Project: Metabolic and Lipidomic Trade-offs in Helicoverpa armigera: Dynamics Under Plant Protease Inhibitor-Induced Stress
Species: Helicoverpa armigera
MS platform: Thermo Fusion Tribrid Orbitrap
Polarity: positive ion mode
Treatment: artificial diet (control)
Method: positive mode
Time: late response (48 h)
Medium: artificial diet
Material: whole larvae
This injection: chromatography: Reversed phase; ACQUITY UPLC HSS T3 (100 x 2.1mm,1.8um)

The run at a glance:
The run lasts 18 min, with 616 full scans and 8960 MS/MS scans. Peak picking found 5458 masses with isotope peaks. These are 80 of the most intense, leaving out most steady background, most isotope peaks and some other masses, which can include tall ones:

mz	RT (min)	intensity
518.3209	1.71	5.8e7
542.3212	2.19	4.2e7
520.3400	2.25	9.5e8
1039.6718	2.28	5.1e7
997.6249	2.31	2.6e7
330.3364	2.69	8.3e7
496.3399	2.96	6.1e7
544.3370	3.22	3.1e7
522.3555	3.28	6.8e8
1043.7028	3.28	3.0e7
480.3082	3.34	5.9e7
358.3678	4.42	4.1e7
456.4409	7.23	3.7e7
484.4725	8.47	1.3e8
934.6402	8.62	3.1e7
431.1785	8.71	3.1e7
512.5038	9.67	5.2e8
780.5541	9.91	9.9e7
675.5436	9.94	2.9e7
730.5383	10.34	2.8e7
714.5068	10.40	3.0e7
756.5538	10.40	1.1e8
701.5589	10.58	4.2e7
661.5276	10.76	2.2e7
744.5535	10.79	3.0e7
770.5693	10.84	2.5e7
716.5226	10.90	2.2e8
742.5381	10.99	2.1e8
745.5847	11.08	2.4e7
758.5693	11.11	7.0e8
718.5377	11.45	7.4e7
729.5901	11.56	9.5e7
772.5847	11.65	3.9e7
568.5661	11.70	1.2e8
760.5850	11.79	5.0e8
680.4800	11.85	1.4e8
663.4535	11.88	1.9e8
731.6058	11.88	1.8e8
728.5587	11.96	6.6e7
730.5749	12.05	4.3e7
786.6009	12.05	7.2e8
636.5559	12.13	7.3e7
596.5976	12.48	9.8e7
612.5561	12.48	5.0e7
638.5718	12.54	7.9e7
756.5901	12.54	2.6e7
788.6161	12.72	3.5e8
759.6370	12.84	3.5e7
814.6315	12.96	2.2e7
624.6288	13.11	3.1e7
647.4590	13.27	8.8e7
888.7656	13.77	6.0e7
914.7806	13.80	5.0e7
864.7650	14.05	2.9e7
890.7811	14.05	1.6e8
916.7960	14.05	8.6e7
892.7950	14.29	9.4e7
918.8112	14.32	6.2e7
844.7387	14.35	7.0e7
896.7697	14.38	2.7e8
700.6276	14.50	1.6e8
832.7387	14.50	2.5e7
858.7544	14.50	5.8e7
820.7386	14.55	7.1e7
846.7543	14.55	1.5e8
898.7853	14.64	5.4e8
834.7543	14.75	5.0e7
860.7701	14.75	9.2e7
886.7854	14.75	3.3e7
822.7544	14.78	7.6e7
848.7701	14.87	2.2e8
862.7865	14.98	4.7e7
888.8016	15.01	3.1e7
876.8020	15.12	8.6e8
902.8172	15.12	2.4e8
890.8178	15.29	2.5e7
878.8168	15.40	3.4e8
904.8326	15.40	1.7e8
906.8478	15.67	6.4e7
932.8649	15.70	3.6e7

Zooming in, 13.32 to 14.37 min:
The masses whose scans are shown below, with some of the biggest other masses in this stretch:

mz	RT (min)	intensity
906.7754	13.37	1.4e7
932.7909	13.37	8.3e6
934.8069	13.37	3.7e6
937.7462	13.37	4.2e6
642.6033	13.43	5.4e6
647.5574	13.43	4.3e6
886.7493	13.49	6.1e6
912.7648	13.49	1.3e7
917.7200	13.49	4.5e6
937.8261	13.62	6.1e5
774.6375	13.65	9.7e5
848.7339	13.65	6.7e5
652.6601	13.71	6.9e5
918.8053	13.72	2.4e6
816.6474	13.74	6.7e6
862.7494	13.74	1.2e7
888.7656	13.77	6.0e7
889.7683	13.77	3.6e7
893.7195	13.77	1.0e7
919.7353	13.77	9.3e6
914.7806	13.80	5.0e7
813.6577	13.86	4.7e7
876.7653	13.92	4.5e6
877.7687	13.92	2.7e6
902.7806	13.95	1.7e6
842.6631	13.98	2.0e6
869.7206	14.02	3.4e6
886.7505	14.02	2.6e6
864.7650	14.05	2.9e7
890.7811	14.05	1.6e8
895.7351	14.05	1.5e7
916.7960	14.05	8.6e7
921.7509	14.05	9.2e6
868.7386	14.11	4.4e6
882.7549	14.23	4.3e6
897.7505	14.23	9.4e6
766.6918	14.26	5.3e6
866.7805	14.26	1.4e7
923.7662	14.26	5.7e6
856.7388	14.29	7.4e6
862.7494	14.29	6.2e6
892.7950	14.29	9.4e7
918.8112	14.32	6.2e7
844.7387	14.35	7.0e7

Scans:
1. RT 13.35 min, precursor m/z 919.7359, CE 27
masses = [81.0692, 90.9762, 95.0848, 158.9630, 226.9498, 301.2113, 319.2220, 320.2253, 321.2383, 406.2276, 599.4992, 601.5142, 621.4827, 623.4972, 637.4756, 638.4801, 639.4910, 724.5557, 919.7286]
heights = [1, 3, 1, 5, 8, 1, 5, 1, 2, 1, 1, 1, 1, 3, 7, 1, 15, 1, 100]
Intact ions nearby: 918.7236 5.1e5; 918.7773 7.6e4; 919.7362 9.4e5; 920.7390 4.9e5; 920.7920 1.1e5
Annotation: Best ion formula, uncertain: C57H100NaO7+.
Peak formulas, by exact mass: 919.7286: C57H100NaO7+ precursor; 639.4910: C39H68NaO5+; 637.4756: C39H66NaO5+; 321.2383: C18H34NaO3+; 319.2220: C18H32NaO3+; 301.2113: C18H30NaO2+; 81.0692: C6H9+

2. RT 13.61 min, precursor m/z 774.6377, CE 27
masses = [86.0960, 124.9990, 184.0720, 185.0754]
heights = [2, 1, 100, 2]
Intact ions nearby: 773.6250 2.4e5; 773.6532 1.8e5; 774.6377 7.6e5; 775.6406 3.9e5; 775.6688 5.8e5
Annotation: Lipid PC O-36:1 (C44H88NO7P, [M+H]+); chains and positions are not fixed.
Peak formulas, by exact mass: 184.0720: C5H15NO4P+

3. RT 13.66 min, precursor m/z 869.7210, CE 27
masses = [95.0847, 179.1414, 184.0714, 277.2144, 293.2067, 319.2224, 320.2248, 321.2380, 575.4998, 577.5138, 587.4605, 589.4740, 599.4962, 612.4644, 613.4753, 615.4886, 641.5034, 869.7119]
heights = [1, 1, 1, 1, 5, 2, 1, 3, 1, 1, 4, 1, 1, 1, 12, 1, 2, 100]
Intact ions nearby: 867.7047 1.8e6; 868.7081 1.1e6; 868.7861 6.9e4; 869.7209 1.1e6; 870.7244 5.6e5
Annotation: Best ion formula, uncertain: C53H98NaO7+.
Peak formulas, by exact mass: 869.7119: C53H98NaO7+ precursor; 613.4753: C37H66NaO5+; 599.4962: C37H68NaO4+; 587.4605: C35H64NaO5+; 321.2380: C18H34NaO3+; 319.2224: C18H32NaO3+; 293.2067: C16H30NaO3+; 277.2144: C18H29O2+; 179.1414: C12H19O+; 95.0847: C7H11+

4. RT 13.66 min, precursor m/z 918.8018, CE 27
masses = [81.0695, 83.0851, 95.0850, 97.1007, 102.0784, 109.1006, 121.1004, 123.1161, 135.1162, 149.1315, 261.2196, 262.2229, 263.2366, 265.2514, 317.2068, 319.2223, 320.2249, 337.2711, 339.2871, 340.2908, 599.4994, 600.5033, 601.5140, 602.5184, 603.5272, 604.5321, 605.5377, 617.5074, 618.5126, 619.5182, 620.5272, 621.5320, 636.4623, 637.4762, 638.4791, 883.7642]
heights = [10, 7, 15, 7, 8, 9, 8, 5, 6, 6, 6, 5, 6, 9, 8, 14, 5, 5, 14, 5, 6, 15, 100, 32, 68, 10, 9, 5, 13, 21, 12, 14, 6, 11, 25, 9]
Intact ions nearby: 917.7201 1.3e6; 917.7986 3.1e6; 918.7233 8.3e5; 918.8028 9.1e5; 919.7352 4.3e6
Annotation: Composition C57H106NO7+; not identified further. The selected precursor is its M+2 isotope peak.

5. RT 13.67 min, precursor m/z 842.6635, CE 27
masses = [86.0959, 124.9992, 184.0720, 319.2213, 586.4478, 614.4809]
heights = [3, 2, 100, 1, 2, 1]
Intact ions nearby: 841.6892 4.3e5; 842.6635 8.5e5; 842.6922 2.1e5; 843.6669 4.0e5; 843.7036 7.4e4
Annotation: PC 40:2, C48H92NO8P, [M+H]+; phosphatidylcholine by its class-specific fragments.
Peak formulas, by exact mass: 184.0720: C5H15NO4P+

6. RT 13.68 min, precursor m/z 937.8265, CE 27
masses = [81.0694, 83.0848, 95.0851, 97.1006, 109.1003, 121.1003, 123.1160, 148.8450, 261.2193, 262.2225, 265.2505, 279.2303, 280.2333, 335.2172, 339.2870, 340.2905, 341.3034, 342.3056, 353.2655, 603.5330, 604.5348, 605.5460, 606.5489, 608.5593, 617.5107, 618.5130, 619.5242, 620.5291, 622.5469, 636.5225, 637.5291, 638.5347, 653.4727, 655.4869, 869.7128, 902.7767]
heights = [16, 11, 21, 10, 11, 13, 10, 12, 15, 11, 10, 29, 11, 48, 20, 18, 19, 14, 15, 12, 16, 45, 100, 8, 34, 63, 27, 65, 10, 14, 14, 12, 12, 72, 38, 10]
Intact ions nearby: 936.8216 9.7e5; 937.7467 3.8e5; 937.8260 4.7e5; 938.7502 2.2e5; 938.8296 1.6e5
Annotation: Composition C57H110NO8+; not identified further. The selected precursor is its M+1 isotope peak.

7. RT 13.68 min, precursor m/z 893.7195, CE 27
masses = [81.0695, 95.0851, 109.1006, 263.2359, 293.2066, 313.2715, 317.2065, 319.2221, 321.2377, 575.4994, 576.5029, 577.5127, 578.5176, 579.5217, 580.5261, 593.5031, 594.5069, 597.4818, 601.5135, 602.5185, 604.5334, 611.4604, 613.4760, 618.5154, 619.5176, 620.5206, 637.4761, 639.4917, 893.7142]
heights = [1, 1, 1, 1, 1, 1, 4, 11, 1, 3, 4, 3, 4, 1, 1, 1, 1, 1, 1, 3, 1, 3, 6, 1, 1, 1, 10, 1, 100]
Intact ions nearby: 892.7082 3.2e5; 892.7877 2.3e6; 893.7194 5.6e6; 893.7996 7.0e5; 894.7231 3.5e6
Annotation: Best ion formula, uncertain: C55H98NaO7+.
Peak formulas, by exact mass: 893.7142: C55H98NaO7+ precursor; 637.4761: C39H66NaO5+; 613.4760: C37H66NaO5+; 611.4604: C37H64NaO5+; 577.5127: C35H70NaO4+; 321.2377: C18H34NaO3+; 319.2221: C18H32NaO3+; 317.2065: C18H30NaO3+; 313.2715: C19H37O3+; 293.2066: C16H30NaO3+; 263.2359: C18H31O+; 109.1006: C8H13+; 95.0851: C7H11+; 81.0695: C6H9+

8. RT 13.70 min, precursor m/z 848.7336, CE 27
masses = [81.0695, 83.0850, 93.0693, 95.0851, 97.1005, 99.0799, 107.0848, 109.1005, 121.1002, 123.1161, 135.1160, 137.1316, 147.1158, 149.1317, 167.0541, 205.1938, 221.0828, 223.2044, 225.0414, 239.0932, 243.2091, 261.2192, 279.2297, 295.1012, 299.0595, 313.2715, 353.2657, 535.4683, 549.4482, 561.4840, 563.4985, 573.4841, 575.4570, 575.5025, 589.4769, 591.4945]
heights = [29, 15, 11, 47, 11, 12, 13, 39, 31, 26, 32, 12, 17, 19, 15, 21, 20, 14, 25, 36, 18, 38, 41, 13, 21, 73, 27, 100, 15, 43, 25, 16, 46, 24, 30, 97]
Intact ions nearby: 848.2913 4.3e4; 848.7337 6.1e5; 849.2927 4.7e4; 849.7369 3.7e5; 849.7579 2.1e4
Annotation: Best ion formula, uncertain: C52H98NO7+.
Peak formulas, by exact mass: 591.4945: C37H67O5+; 589.4769: C37H65O5+; 575.5025: C37H67O4+; 573.4841: C37H65O4+; 563.4985: C36H67O4+; 561.4840: C36H65O4+; 549.4482: C34H61O5+; 535.4683: C34H63O4+; 353.2657: C21H37O4+; 313.2715: C19H37O3+; 279.2297: C18H31O2+; 261.2192: C18H29O+; 243.2091: C18H27+; 239.0932: C15H13NO2+•; 223.2044: C15H27O+; 221.0828: C15H11NO+•; 205.1938: C15H25+; 167.0541: C5H11O6+; 149.1317: C11H17+; 147.1158: C11H15+; 137.1316: C10H17+; 135.1160: C10H15+; 123.1161: C9H15+; 121.1002: C9H13+; 109.1005: C8H13+; 107.0848: C8H11+; 99.0799: C6H11O+; 97.1005: C7H13+; 95.0851: C7H11+; 93.0693: C7H9+; 83.0850: C6H11+; 81.0695: C6H9+

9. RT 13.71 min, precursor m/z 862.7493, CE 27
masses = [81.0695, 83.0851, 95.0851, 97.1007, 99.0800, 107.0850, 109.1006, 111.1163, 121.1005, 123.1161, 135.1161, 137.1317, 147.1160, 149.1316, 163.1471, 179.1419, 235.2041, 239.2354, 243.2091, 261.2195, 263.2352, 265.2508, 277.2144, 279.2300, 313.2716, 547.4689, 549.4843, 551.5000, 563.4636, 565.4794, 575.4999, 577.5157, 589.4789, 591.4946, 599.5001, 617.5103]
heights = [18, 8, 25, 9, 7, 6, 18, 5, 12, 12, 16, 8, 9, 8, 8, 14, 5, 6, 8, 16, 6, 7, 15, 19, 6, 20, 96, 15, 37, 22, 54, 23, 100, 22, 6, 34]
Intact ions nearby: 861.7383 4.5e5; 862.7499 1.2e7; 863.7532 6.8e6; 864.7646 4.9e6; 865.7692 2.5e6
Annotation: Best ion formula, uncertain: C53H100NO7+.
Peak formulas, by exact mass: 617.5103: C39H69O5+; 591.4946: C37H67O5+; 589.4789: C37H65O5+; 577.5157: C37H69O4+; 575.4999: C37H67O4+; 565.4794: C35H65O5+; 563.4636: C35H63O5+; 551.5000: C35H67O4+; 549.4843: C35H65O4+; 547.4689: C35H63O4+; 313.2716: C19H37O3+; 279.2300: C18H31O2+; 277.2144: C18H29O2+; 265.2508: C18H33O+; 263.2352: C18H31O+; 261.2195: C18H29O+; 243.2091: C18H27+; 239.2354: C16H31O+; 235.2041: C16H27O+; 179.1419: C12H19O+; 163.1471: C12H19+; 149.1316: C11H17+; 147.1160: C11H15+; 137.1317: C10H17+; 135.1161: C10H15+; 123.1161: C9H15+; 121.1005: C9H13+; 111.1163: C8H15+; 109.1006: C8H13+; 107.0850: C8H11+; 99.0800: C6H11O+; 97.1007: C7H13+; 95.0851: C7H11+; 83.0851: C6H11+; 81.0695: C6H9+

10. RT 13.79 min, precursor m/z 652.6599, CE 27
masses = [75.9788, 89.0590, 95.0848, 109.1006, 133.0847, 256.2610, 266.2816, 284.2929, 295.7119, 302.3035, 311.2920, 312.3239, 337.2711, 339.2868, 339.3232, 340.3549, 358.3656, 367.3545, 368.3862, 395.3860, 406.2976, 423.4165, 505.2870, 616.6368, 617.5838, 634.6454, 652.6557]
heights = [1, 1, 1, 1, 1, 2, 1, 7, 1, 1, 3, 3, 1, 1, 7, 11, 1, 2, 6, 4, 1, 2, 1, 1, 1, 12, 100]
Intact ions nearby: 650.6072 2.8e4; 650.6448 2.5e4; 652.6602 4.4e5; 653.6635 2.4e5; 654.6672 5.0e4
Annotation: Ion C42H86NO3+, likely [M+H]+ of C42H85NO3; structure open. Class: Sphingolipids.
Peak formulas, by exact mass: 652.6557: C42H86NO3+ precursor; 634.6454: C42H84NO2+ (loss of H2O); 616.6368: C42H82NO+ (loss of 2 H2O); 423.4165: C28H55O2+; 395.3860: C26H51O2+; 368.3862: C24H50NO+; 367.3545: C24H47O2+; 358.3656: C22H48NO2+; 340.3549: C22H46NO+; 339.3232: C22H43O2+; 339.2868: C21H39O3+; 312.3239: C20H42NO+; 311.2920: C20H39O2+; 302.3035: C18H40NO2+; 284.2929: C18H38NO+; 266.2816: C18H36N+; 256.2610: C16H34NO+; 109.1006: C8H13+; 95.0848: C7H11+

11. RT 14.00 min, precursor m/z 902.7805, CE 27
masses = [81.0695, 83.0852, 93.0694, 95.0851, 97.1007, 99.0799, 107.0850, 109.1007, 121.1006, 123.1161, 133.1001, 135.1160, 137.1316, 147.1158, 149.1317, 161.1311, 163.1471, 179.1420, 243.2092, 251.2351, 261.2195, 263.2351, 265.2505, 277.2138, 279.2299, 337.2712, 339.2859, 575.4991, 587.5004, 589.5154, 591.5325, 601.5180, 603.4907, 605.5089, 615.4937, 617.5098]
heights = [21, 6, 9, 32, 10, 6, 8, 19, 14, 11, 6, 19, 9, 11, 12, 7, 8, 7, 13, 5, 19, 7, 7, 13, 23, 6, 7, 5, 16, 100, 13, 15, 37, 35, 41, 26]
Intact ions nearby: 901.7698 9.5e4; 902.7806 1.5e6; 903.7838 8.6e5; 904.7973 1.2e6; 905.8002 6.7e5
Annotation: Composition C56H104NO7+; not identified further. Class: Glycerolipids.
Peak formulas, by exact mass: 617.5098: C39H69O5+; 615.4937: C39H67O5+; 605.5089: C38H69O5+; 601.5180: C39H69O4+; 591.5325: C38H71O4+; 589.5154: C38H69O4+; 587.5004: C38H67O4+; 575.4991: C37H67O4+; 339.2859: C21H39O3+; 337.2712: C21H37O3+; 279.2299: C18H31O2+; 277.2138: C18H29O2+; 265.2505: C18H33O+; 263.2351: C18H31O+; 261.2195: C18H29O+; 251.2351: C17H31O+; 243.2092: C18H27+; 179.1420: C12H19O+; 163.1471: C12H19+; 161.1311: C12H17+; 149.1317: C11H17+; 147.1158: C11H15+; 137.1316: C10H17+; 135.1160: C10H15+; 133.1001: C10H13+; 123.1161: C9H15+; 121.1006: C9H13+; 109.1007: C8H13+; 107.0850: C8H11+; 99.0799: C6H11O+; 97.1007: C7H13+; 95.0851: C7H11+; 93.0694: C7H9+; 83.0852: C6H11+; 81.0695: C6H9+

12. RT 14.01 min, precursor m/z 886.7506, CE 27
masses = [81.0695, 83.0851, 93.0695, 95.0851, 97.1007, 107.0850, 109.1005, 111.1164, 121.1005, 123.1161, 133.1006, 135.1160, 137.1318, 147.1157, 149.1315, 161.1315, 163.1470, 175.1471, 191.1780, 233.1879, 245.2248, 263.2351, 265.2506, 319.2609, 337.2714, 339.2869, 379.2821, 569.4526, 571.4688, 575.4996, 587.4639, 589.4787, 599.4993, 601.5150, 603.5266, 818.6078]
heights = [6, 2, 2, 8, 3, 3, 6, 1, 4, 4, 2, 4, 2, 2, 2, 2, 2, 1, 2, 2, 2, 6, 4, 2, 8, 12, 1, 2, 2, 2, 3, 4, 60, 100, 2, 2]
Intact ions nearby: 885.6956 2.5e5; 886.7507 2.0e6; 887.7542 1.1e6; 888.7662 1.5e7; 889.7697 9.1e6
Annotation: Composition C53H101NNaO7+; not identified further. Another ion of the same compound would help confirm this.
Peak formulas, by exact mass: 599.4993: C37H68NaO4+; 339.2869: C21H39O3+; 337.2714: C21H37O3+; 265.2506: C18H33O+; 263.2351: C18H31O+; 123.1161: C9H15+; 121.1005: C9H13+; 109.1005: C8H13+; 95.0851: C7H11+; 81.0695: C6H9+

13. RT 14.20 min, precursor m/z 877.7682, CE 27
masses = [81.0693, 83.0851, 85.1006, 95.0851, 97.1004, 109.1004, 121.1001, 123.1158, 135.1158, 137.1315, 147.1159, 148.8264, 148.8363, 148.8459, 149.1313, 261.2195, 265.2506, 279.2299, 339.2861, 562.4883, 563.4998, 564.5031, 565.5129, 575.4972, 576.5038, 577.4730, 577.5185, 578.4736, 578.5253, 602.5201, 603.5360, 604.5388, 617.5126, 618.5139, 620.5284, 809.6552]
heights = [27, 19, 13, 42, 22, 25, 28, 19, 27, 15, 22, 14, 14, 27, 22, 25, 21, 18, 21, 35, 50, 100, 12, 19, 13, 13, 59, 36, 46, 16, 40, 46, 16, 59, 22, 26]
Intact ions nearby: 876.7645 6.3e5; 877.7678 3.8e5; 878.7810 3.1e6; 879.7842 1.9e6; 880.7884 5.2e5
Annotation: Composition C54H102NO7+; not identified further. Class: Glycerolipids. The selected precursor is its M+1 isotope peak.

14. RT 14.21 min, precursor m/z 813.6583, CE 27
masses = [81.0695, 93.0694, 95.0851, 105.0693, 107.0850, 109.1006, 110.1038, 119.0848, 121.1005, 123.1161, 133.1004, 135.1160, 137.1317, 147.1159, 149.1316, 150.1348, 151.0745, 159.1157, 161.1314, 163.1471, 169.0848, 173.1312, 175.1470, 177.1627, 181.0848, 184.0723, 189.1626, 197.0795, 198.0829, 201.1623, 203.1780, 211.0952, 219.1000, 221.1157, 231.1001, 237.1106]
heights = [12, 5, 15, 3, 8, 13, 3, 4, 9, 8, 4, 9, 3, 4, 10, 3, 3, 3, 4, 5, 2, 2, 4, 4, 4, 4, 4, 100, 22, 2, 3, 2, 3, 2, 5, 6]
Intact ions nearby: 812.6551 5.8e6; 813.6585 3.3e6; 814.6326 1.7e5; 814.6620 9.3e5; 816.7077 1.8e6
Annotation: Low-mass fragments fit 163.1471 C12H19+, 149.1316 C11H17+, 135.1160 C10H15+, 123.1161 C9H15+, 121.1005 C9H13+, 109.1006 C8H13+, 107.0850 C8H11+, 95.0851 C7H11+, 93.0694 C7H9+, 81.0695 C6H9+. Formula: undetermined. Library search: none.

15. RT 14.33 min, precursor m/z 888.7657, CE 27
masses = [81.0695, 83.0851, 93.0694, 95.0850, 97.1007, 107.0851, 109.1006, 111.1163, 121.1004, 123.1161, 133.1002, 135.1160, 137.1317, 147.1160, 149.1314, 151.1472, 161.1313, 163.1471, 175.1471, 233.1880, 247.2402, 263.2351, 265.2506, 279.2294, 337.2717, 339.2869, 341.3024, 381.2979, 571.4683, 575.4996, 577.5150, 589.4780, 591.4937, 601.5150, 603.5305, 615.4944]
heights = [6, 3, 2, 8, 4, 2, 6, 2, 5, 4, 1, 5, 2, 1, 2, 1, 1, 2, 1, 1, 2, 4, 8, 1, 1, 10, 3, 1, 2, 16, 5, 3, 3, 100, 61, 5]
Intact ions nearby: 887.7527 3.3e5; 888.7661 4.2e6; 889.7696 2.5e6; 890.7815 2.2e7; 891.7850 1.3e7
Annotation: Best ion formula, uncertain: C53H103NNaO7+. Another ion of the same compound would help confirm this.
Peak formulas, by exact mass: 615.4944: C37H68NaO5+; 601.5150: C37H70NaO4+; 339.2869: C21H39O3+; 265.2506: C18H33O+; 135.1160: C10H15+; 123.1161: C9H15+; 121.1004: C9H13+; 109.1006: C8H13+; 95.0850: C7H11+; 81.0695: C6H9+

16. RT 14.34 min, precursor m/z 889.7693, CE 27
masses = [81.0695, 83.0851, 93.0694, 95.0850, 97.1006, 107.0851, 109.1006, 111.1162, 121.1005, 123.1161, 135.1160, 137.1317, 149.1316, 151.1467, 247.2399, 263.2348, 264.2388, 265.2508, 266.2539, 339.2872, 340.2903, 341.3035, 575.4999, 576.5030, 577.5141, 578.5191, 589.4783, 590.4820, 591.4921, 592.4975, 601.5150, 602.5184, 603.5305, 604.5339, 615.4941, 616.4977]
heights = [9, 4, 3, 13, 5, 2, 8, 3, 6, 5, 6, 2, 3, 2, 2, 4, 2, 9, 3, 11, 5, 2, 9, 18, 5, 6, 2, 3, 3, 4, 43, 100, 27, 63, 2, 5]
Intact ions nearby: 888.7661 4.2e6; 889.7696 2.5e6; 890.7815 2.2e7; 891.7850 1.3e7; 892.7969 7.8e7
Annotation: Composition C55H102NO7+; not identified further. The selected precursor is its M+1 isotope peak.

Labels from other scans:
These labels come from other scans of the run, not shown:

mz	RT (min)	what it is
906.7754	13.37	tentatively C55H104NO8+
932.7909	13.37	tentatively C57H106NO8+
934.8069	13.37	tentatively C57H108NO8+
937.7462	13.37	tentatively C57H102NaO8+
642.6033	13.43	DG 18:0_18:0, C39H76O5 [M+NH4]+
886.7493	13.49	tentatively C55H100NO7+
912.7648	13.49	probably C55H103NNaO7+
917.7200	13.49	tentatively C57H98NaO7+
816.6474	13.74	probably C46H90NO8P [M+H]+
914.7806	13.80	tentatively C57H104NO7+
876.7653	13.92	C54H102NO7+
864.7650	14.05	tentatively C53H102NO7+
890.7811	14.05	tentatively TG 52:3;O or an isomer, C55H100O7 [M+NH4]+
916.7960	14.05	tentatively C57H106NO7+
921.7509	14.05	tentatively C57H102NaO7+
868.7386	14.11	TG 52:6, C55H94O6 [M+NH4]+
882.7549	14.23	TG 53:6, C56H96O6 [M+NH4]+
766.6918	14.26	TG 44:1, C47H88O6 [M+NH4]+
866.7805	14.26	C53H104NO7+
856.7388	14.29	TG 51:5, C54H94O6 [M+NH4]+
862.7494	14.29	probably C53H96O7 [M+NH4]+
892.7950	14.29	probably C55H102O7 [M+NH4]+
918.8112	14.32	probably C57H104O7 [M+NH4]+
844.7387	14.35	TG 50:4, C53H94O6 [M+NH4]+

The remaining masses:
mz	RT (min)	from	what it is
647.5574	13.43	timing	probably [M+Na]+ of the molecule that gives 642.6033 (DG 18:0_18:0)
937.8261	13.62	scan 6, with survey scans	probably an isotope peak of 936.8217
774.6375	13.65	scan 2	PC O-36:1, C44H88NO7P [M+H]+
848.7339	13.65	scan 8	tentatively C52H98NO7+
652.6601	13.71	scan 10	probably C42H85NO3 [M+H]+
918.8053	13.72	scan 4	perhaps an isotope peak of C57H106NO7+
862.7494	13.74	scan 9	tentatively C53H100NO7+
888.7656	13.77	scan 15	tentatively C53H103NNaO7+
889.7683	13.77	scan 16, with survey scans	probably an isotope peak of 888.7656
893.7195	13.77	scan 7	tentatively C55H98NaO7+
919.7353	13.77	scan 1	tentatively C57H100NaO7+
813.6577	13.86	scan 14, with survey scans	probably an isotope peak of 812.6553
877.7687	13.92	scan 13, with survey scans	probably an isotope peak of 876.7653
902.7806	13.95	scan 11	C56H104NO7+
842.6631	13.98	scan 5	PC 40:2, C48H92NO8P [M+H]+
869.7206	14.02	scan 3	tentatively C53H98NaO7+
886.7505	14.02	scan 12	probably C53H101NNaO7+
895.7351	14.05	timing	probably [M+Na]+ of the molecule that gives 890.7811 (tentatively TG 52:3;O or an isomer)
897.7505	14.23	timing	probably [M+Na]+ of the molecule that gives 892.7950 (C55H102O7)
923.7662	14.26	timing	probably [M+Na]+ of the molecule that gives 918.8112 (C57H104O7)

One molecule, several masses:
- At 13.43 min, 2 masses probably come from one molecule, DG 18:0_18:0 (C39H76O5): 642.6033 [M+NH4]+ and 647.5574 [M+Na]+.
- At 14.05 min, 2 masses probably come from one molecule, tentatively TG 52:3;O or an isomer (C55H100O7): 890.7811 [M+NH4]+ and 895.7351 [M+Na]+.
- At 14.29 min, 2 masses probably come from one molecule, C55H102O7: 892.7950 [M+NH4]+ and 897.7505 [M+Na]+.
- At 14.32 min, 2 masses probably come from one molecule, C57H104O7: 918.8112 [M+NH4]+ and 923.7662 [M+Na]+.